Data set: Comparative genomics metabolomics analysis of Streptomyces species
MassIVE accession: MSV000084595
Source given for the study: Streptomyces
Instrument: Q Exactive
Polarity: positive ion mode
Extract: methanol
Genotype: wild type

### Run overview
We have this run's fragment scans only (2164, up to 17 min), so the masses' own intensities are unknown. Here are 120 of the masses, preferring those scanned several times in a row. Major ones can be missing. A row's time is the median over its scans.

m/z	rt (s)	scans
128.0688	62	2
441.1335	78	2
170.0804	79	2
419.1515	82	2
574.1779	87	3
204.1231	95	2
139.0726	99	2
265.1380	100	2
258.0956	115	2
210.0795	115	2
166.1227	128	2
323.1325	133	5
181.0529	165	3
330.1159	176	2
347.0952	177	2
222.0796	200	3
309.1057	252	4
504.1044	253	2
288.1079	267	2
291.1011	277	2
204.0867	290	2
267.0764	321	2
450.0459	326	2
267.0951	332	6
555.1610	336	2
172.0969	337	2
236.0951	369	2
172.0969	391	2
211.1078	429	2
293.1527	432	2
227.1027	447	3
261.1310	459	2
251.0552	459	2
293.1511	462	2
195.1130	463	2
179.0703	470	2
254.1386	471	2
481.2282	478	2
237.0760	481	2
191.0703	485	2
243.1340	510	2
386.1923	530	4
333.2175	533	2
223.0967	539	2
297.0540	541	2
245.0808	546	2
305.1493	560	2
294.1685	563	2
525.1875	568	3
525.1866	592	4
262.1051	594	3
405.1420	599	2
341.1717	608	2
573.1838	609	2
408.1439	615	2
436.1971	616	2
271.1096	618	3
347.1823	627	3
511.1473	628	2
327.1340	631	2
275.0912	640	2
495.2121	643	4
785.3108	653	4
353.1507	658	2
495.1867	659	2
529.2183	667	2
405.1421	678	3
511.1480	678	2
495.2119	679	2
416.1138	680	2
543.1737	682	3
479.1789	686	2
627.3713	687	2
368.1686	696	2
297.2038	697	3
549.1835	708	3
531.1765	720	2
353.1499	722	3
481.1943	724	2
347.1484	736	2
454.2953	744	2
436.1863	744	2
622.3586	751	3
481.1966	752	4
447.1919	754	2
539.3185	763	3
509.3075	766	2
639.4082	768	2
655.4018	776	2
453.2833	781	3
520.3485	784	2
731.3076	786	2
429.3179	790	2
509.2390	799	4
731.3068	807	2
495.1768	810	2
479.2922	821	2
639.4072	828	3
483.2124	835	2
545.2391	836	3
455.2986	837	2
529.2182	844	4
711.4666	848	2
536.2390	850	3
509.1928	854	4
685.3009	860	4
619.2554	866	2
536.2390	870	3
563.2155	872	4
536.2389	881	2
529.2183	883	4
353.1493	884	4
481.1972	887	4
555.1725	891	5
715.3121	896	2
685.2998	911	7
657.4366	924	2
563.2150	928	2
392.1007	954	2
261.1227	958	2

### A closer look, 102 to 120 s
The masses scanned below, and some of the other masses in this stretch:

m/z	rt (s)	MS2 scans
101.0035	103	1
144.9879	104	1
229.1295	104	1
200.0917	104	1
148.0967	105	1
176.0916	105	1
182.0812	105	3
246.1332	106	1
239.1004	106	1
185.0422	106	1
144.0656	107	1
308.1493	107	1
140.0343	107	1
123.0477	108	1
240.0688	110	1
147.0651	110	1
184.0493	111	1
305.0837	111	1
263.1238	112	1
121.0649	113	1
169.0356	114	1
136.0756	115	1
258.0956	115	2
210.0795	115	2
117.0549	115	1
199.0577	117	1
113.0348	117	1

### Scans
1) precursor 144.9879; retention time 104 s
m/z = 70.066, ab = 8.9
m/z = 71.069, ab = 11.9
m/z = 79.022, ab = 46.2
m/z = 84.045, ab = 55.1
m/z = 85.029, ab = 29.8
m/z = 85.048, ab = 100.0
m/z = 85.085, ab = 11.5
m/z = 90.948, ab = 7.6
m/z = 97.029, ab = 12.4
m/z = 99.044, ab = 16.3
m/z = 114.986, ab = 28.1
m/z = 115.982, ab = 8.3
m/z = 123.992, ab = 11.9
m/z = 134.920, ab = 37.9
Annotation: No confident formula. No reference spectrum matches.

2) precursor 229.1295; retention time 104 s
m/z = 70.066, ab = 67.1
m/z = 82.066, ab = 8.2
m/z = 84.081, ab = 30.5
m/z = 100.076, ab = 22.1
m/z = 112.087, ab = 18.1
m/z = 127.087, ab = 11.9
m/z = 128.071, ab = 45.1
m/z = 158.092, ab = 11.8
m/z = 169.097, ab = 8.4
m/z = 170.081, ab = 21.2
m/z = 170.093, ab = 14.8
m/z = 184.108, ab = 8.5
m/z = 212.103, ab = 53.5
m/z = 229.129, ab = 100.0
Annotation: Ion C9H17N4O3+, likely [M+H]+ of C9H16N4O3; structure open. Confidence 0.77.
Peak formulas, by exact mass:
229.129 = precursor
212.103 = C9H14N3O3+ loss of NH3
184.108 = C8H14N3O2+ loss of CH3NO
170.093 = C7H12N3O2+ loss of C2H5NO
170.081 = C8H12NO3+ loss of CH5N3
169.097 = C8H13N2O2+ loss of CH4N2O
158.092 = C6H12N3O2+ loss of C3H5NO
128.071 = C6H10NO2+
127.087 = C6H11N2O+
112.087 = C5H10N3+
100.076 = C5H10NO+
84.081 = C5H10N+
82.066 = C5H8N+
70.066 = C4H8N+

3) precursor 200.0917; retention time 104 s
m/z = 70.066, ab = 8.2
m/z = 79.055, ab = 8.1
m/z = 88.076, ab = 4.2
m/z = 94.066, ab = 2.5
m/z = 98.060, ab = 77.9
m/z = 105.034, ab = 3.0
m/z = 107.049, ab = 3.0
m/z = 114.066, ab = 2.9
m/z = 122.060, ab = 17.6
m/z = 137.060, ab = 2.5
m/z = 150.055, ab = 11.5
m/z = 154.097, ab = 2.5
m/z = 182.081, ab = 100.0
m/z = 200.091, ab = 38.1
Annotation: Ion formula C9H14NO4+; adduct and structure open. Confidence 0.99.
Peak formulas, by exact mass:
200.091 = precursor
182.081 = C9H12NO3+ loss of H2O
150.055 = C8H8NO2+
122.060 = C7H8NO+ loss of C2H6O3
98.060 = C5H8NO+
88.076 = C4H10NO+
79.055 = C6H7+
70.066 = C4H8N+

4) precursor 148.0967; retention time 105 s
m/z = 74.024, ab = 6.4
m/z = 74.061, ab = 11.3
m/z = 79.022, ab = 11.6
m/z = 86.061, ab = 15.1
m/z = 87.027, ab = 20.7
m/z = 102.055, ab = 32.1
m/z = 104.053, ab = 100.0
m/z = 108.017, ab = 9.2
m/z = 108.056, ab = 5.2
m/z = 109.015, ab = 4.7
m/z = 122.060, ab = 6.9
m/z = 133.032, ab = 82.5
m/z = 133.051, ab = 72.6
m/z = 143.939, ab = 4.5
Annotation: Ion formula C6H14NO3+; adduct and structure open. Some main peaks are unassigned, so the spectrum may be mixed.

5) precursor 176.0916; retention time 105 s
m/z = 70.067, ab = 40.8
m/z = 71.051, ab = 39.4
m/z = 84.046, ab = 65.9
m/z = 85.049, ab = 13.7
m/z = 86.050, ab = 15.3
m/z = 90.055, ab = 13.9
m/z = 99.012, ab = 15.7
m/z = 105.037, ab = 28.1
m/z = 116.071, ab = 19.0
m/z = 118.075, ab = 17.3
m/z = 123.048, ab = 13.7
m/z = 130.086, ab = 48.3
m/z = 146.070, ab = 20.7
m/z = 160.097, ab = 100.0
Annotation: Ion formula C7H14NO4+; adduct and structure open. This scan alone may not settle the call.

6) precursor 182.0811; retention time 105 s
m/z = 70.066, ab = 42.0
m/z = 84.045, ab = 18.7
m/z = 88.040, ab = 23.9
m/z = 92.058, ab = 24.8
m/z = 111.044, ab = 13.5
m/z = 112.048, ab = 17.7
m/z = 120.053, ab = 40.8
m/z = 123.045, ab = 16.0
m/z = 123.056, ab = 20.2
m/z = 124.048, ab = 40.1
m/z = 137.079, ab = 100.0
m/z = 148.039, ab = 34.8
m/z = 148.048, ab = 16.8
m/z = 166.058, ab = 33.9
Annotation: Ion formula C9H12NO3+; adduct and structure open. Some main peaks are unassigned, so the spectrum may be mixed.

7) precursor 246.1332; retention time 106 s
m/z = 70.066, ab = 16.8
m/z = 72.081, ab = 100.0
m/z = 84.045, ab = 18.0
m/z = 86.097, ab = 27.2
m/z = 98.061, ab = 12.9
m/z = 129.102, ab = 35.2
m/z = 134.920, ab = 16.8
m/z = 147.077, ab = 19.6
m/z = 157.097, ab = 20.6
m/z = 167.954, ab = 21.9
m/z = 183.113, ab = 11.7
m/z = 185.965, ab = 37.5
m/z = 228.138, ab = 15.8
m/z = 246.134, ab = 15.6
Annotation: Ion formula probably C11H20NO5+. Another ion of the same compound would help confirm this. Confidence 0.65.
Peak formulas, by exact mass:
246.134 = precursor
98.061 = C5H8NO+
86.097 = C5H12N+
84.045 = C4H6NO+
72.081 = C4H10N+
70.066 = C4H8N+

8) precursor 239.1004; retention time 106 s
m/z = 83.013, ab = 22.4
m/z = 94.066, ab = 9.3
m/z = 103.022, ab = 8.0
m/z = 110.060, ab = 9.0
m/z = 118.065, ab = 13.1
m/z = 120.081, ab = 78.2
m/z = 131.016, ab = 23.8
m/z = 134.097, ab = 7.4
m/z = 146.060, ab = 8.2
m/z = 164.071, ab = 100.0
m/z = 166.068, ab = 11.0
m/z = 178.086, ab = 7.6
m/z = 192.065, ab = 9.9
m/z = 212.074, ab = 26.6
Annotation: Ion formula probably C9H16N2NaO4+. Another ion of the same compound would help confirm this. Confidence 0.79.
Peak formulas, by exact mass:
164.071 = C9H10NO2+
146.060 = C9H8NO+
120.081 = C8H10N+
118.065 = C8H8N+
110.060 = C6H8NO+
94.066 = C6H8N+
83.013 = C4H3O2+

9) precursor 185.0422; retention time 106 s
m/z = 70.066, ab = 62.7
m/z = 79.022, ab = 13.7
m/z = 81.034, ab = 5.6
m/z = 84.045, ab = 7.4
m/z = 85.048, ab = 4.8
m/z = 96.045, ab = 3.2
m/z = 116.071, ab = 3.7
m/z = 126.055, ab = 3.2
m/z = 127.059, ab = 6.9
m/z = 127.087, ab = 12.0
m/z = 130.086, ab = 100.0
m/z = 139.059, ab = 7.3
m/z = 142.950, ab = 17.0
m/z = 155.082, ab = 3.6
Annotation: No confident formula. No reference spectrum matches.

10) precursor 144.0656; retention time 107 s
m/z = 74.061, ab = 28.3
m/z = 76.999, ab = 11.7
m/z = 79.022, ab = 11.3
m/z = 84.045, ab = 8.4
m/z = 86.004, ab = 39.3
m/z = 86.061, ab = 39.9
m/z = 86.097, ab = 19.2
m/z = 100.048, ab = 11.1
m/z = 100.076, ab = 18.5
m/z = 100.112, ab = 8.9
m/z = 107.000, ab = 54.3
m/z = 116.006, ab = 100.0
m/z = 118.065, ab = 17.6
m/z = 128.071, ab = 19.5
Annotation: Ion formula C6H10NO3+; adduct and structure open. Some main peaks are unassigned, so the spectrum may be mixed.

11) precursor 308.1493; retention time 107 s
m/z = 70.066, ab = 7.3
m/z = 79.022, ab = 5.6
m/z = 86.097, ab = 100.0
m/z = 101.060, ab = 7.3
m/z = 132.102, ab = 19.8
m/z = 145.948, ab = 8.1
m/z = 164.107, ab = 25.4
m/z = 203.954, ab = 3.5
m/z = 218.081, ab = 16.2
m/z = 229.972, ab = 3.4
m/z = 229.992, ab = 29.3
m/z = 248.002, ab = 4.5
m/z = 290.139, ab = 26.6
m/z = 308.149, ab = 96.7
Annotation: Ion C16H22NO5+, likely [M+H]+ of C16H21NO5; structure open. Confidence 0.85.
Peak formulas, by exact mass:
308.149 = precursor
290.139 = C16H20NO4+ loss of H2O
164.107 = C10H14NO+
132.102 = C6H14NO2+
101.060 = C5H9O2+
86.097 = C5H12N+
70.066 = C4H8N+

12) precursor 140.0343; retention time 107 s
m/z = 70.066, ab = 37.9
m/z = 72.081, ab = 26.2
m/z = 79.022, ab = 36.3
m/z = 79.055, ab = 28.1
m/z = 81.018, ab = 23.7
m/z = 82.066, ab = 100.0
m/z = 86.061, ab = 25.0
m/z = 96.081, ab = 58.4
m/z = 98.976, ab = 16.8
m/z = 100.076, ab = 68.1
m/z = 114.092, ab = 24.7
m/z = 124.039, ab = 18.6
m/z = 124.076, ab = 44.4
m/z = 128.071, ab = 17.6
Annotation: Ion formula probably C6H6NO3+. This scan alone may not settle the call. Some main peaks are unassigned, so the spectrum may be mixed.

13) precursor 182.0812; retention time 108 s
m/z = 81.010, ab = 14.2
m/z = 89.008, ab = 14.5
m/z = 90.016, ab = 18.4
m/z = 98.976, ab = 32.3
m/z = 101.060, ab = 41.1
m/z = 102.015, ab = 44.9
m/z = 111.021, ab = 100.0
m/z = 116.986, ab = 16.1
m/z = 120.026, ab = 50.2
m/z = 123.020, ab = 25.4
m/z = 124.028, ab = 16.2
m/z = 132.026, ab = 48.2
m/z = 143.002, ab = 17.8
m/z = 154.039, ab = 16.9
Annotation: Ion formula C9H12NO3+; adduct and structure open. This scan alone may not settle the call. Some main peaks are unassigned, so the spectrum may be mixed.

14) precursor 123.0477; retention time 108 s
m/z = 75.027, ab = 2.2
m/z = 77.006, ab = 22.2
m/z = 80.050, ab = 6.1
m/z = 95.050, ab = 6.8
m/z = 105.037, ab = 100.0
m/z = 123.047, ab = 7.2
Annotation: [M+H]+ of C4H10O2S; best candidate, uncertain: Thiodiglycol, OCCSCCO. Confidence 0.52.
Chance of each structure for C4H10O2S [M+H]+:
Thiodiglycol, OCCSCCO: 52%
not listed: 48%
Peak formulas, by exact mass:
123.047 = precursor
105.037 = C4H9OS+ loss of H2O
77.006 = C2H5OS+ loss of C2H6O

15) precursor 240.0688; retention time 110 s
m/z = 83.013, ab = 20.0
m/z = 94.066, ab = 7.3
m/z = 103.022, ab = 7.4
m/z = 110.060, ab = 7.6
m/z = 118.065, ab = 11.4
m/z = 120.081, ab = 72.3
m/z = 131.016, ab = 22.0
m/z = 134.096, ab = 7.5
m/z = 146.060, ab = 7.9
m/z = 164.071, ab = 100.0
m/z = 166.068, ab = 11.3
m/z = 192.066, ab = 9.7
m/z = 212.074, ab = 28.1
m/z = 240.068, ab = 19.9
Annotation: Ion formula probably C11H14NO3S+. Confidence 0.58.
Chance of each structure for C11H13NO3S [M+H]+:
CSCCC1C(=O)OCc2ccc(C=O)n21: 10%
not listed: 90%
Peak formulas, by exact mass:
240.068 = precursor
212.074 = C10H14NO2S+ loss of CO
192.066 = C10H10NO3+ loss of CH4S
166.068 = C9H12NS+ loss of C2H2O3
164.071 = C9H10NO2+ loss of C2H4OS
146.060 = C9H8NO+ loss of C2H6O2S
134.096 = C9H12N+
131.016 = C5H7O2S+
120.081 = C8H10N+
118.065 = C8H8N+
110.060 = C6H8NO+
103.022 = C4H7OS+
94.066 = C6H8N+
83.013 = C4H3O2+

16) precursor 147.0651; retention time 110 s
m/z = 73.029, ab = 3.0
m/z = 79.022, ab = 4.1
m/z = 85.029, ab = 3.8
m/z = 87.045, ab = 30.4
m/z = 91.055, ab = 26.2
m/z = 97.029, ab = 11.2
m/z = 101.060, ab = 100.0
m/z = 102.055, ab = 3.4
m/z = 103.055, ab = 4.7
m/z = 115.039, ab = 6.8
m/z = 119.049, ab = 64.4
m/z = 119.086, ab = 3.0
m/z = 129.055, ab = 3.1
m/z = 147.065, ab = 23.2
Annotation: Ion C6H11O4+, likely [M+H]+ of C6H10O4; structure open. Confidence 0.94.
Peak formulas, by exact mass:
147.065 = precursor
115.039 = C5H7O3+ loss of CH4O
101.060 = C5H9O2+ loss of CH2O2
97.029 = C5H5O2+
87.045 = C4H7O2+ loss of C2H4O2

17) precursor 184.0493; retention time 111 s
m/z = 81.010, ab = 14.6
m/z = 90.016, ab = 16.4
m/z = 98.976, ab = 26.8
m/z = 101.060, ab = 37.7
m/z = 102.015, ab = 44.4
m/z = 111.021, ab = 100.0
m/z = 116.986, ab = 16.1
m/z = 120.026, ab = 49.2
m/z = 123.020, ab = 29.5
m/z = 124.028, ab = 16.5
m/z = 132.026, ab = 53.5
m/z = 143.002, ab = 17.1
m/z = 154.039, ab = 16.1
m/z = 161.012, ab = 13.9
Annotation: Precursor loses CH2O to 154.039, C2H4O2 to 124.028. No confident formula. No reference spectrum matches.

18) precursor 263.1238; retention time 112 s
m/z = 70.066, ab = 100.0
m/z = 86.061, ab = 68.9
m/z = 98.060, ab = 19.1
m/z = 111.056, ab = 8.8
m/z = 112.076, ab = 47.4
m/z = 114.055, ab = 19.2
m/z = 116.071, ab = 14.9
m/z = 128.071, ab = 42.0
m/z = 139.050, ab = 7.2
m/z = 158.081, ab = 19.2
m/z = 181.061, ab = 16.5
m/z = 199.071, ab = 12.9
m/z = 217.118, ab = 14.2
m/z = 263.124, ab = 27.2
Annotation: Ion C10H19N2O6+, likely [M+H]+ of C10H18N2O6; structure open. Confidence 0.99.
Peak formulas, by exact mass:
263.124 = precursor
217.118 = C9H17N2O4+ loss of CH2O2
199.071 = C8H11N2O4+
181.061 = C8H9N2O3+
158.081 = C7H12NO3+
139.050 = C6H7N2O2+
128.071 = C6H10NO2+
116.071 = C5H10NO2+
114.055 = C5H8NO2+
112.076 = C6H10NO+
111.056 = C5H7N2O+
98.060 = C5H8NO+
86.061 = C4H8NO+
70.066 = C4H8N+

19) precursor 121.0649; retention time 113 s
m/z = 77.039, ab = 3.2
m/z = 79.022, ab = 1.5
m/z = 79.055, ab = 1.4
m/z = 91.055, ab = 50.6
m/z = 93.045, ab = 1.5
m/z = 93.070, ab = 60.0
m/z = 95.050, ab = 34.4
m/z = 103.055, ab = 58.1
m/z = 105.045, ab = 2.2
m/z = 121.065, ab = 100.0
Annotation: Ion formula C8H9O+; adduct and structure open. Confidence 1.00.
Peak formulas, by exact mass:
121.065 = precursor
103.055 = C8H7+ loss of H2O
95.050 = C6H7O+ loss of C2H2
93.070 = C7H9+ loss of CO
91.055 = C7H7+ loss of CH2O
77.039 = C6H5+ loss of C2H4O

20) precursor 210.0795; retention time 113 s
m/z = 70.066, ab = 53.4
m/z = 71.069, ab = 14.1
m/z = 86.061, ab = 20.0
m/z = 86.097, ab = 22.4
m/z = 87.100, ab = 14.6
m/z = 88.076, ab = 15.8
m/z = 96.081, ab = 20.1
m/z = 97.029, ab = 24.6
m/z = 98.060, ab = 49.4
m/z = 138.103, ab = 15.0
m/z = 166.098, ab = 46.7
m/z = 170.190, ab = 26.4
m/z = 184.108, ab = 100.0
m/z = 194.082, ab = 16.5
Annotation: Ion formula probably C7H16NO4S+. Some main peaks are unassigned, so the spectrum may be mixed.

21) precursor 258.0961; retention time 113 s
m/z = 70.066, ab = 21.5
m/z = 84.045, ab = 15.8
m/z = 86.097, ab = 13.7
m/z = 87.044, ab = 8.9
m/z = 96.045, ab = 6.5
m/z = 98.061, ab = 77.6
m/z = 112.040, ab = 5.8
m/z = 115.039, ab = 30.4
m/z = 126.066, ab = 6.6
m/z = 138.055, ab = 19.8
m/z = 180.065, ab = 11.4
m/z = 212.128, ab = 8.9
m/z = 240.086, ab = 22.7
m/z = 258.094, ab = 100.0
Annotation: Precursor loses H2O to 240.086. Small ions: 138.055 C7H8NO2+, 126.066 C5H8N3O+, 115.039 C5H7O3+, 112.040 C5H6NO2+, 98.061 C5H8NO+, 96.045 C5H6NO+, 87.044 C4H7O2+, 86.097 C5H12N+. Possible markers: 86.097 (leucine or isoleucine immonium). Formula candidates: C10H13N5NaO2+ 0.17. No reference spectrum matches.

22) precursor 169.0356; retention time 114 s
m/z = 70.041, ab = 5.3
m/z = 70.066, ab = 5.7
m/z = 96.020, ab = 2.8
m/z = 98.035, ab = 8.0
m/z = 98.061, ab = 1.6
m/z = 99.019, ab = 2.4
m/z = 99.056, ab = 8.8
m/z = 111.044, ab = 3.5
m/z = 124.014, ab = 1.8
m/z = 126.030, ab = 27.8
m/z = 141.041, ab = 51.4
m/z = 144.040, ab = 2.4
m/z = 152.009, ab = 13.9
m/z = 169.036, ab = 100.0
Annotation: C5H4N4O3, seen as [M+H]+. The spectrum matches Uric acid, O=c1[nH]c(=O)c2[nH]c(=O)[nH]c2[nH]1 (MSI level 2). Stereochemistry is not determined.
Peak formulas, by exact mass:
169.036 = precursor
141.041 = C4H5N4O2+ loss of CO
126.030 = C4H4N3O2+ loss of HNCO
124.014 = C4H2N3O2+ loss of CH3NO
98.035 = C3H4N3O+ loss of C2HNO2
96.020 = C3H2N3O+ loss of C2H3NO2

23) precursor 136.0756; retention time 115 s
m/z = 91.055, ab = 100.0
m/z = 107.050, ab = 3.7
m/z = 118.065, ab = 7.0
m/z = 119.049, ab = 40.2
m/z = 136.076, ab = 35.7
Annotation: Ion formula C8H10NO+; adduct and structure open. Confidence 1.00.
Peak formulas, by exact mass:
136.076 = precursor
119.049 = C8H7O+ loss of NH3
118.065 = C8H8N+ loss of H2O
91.055 = C7H7+ loss of CH3NO

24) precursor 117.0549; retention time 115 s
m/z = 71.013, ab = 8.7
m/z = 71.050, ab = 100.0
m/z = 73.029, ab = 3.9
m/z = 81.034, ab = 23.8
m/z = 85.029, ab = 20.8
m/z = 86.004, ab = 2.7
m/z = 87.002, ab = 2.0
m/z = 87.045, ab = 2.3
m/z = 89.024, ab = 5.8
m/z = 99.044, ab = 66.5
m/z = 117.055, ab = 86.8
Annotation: Ion formula C5H9O3+; adduct and structure open. Confidence 0.96.
Peak formulas, by exact mass:
117.055 = precursor
99.044 = C5H7O2+ loss of H2O
89.024 = C3H5O3+ loss of C2H4
85.029 = C4H5O2+ loss of CH4O
81.034 = C5H5O+ loss of 2 H2O
71.050 = C4H7O+ loss of CH2O2
71.013 = C3H3O2+ loss of C2H6O

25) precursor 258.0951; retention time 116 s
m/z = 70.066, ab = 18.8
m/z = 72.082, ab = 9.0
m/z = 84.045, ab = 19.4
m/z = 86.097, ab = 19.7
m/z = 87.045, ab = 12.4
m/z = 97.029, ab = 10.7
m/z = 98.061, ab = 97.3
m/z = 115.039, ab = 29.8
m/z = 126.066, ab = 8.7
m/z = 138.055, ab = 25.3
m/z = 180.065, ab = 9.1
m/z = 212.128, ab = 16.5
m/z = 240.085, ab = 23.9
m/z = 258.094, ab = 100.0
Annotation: [M+Na]+ of C9H17NO6, probably Methyl 2-acetamido-2-deoxy-glucopyranoside, COC1OC(CO)C(O)C(O)C1NC(C)=O. This scan alone may not settle the call. Confidence 0.72.
Chance of each structure for C9H17NO6 [M+Na]+:
Methyl 2-acetamido-2-deoxy-glucopyranoside, COC1OC(CO)C(O)C(O)C1NC(C)=O: 72%
not listed: 28%
Peak formulas, by exact mass:
258.094 = precursor
240.085 = C9H15NNaO5+ loss of H2O
180.065 = C9H10NO3+
138.055 = C7H8NO2+
115.039 = C5H7O3+
98.061 = C5H8NO+
97.029 = C5H5O2+
87.045 = C4H7O2+
86.097 = C5H12N+
84.045 = C4H6NO+
72.082 = C4H10N+
70.066 = C4H8N+

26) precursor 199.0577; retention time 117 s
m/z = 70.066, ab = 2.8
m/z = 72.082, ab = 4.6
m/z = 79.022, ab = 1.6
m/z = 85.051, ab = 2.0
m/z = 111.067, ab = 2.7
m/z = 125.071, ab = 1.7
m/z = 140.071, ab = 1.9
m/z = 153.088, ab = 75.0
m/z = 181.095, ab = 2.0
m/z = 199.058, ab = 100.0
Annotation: Ion formula C7H12NaO5+; adduct and structure open. Another ion of the same compound would help confirm this.

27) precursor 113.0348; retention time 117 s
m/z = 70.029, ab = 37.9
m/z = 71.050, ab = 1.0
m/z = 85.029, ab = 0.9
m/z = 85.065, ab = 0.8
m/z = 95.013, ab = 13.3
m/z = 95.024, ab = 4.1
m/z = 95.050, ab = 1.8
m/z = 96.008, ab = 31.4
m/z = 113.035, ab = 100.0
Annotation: [M+H]+ of C4H4N2O2, probably Uracil, O=c1cc[nH]c(=O)[nH]1. Confidence 0.79. Class: Diazines.
Chance of each structure for C4H4N2O2 [M+H]+:
Uracil, O=c1cc[nH]c(=O)[nH]1: 79%
not listed: 21%
Peak formulas, by exact mass:
113.035 = precursor
96.008 = C4H2NO2+ loss of NH3
95.024 = C4H3N2O+ loss of H2O
70.029 = C3H4NO+ loss of HNCO

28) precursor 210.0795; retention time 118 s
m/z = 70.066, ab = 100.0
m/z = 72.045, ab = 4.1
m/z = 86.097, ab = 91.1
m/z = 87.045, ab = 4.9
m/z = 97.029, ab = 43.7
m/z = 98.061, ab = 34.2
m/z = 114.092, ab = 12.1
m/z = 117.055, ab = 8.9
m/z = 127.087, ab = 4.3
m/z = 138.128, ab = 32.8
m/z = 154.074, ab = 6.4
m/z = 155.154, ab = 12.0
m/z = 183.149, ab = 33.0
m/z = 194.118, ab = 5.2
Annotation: Ion formula probably C7H16NO4S+. Confidence 0.53.
Chance of each structure for C7H15NO4S [M+H]+:
3[N-Morpholino]propane sulfonic acid, O=S(=O)(O)CCCN1CCOCC1: 18%
not listed: 82%
Peak formulas, by exact mass:
117.055 = C5H9O3+ loss of C2H7NOS
114.092 = C6H12NO+ loss of CH4O3S
98.061 = C5H8NO+
97.029 = C5H5O2+
87.045 = C4H7O2+
86.097 = C5H12N+
72.045 = C3H6NO+
70.066 = C4H8N+

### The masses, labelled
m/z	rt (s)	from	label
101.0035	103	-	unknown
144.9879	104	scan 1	unknown
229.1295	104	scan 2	probably C9H16N4O3 [M+H]+
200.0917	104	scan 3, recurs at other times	C9H14NO4+ (perhaps background, or a peak's tail)
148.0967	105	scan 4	probably C6H14NO3+ (the spectrum may be mixed)
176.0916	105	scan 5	probably C7H14NO4+
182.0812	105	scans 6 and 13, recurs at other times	probably C9H12NO3+ (the spectrum may be mixed) (perhaps background, or a peak's tail)
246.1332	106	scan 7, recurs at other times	tentatively C11H20NO5+ (perhaps background, or a peak's tail)
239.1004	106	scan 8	tentatively C9H16N2NaO4+
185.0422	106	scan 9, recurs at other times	unknown (perhaps background, or a peak's tail)
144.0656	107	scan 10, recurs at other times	probably C6H10NO3+ (the spectrum may be mixed) (perhaps background, or a peak's tail)
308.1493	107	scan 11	probably C16H21NO5 [M+H]+
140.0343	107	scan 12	tentatively C6H6NO3+ (the spectrum may be mixed)
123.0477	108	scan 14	tentatively Thiodiglycol, C4H10O2S [M+H]+, usually a lab contaminant
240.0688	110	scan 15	tentatively C11H14NO3S+
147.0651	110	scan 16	probably C6H10O4 [M+H]+
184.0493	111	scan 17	unknown
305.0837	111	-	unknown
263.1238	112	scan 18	probably C10H18N2O6 [M+H]+
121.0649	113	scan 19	C8H9O+
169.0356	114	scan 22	putatively Uric acid, C5H4N4O3 [M+H]+
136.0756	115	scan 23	C8H10NO+
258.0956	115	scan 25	likely Methyl 2-acetamido-2-deoxy-glucopyranoside, C9H17NO6 [M+Na]+
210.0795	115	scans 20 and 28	tentatively C7H16NO4S+ (the spectrum may be mixed)
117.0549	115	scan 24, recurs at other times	C5H9O3+ (perhaps background, or a peak's tail)
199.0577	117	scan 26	probably C7H12NaO5+
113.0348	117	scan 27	likely Uracil, C4H4N2O2 [M+H]+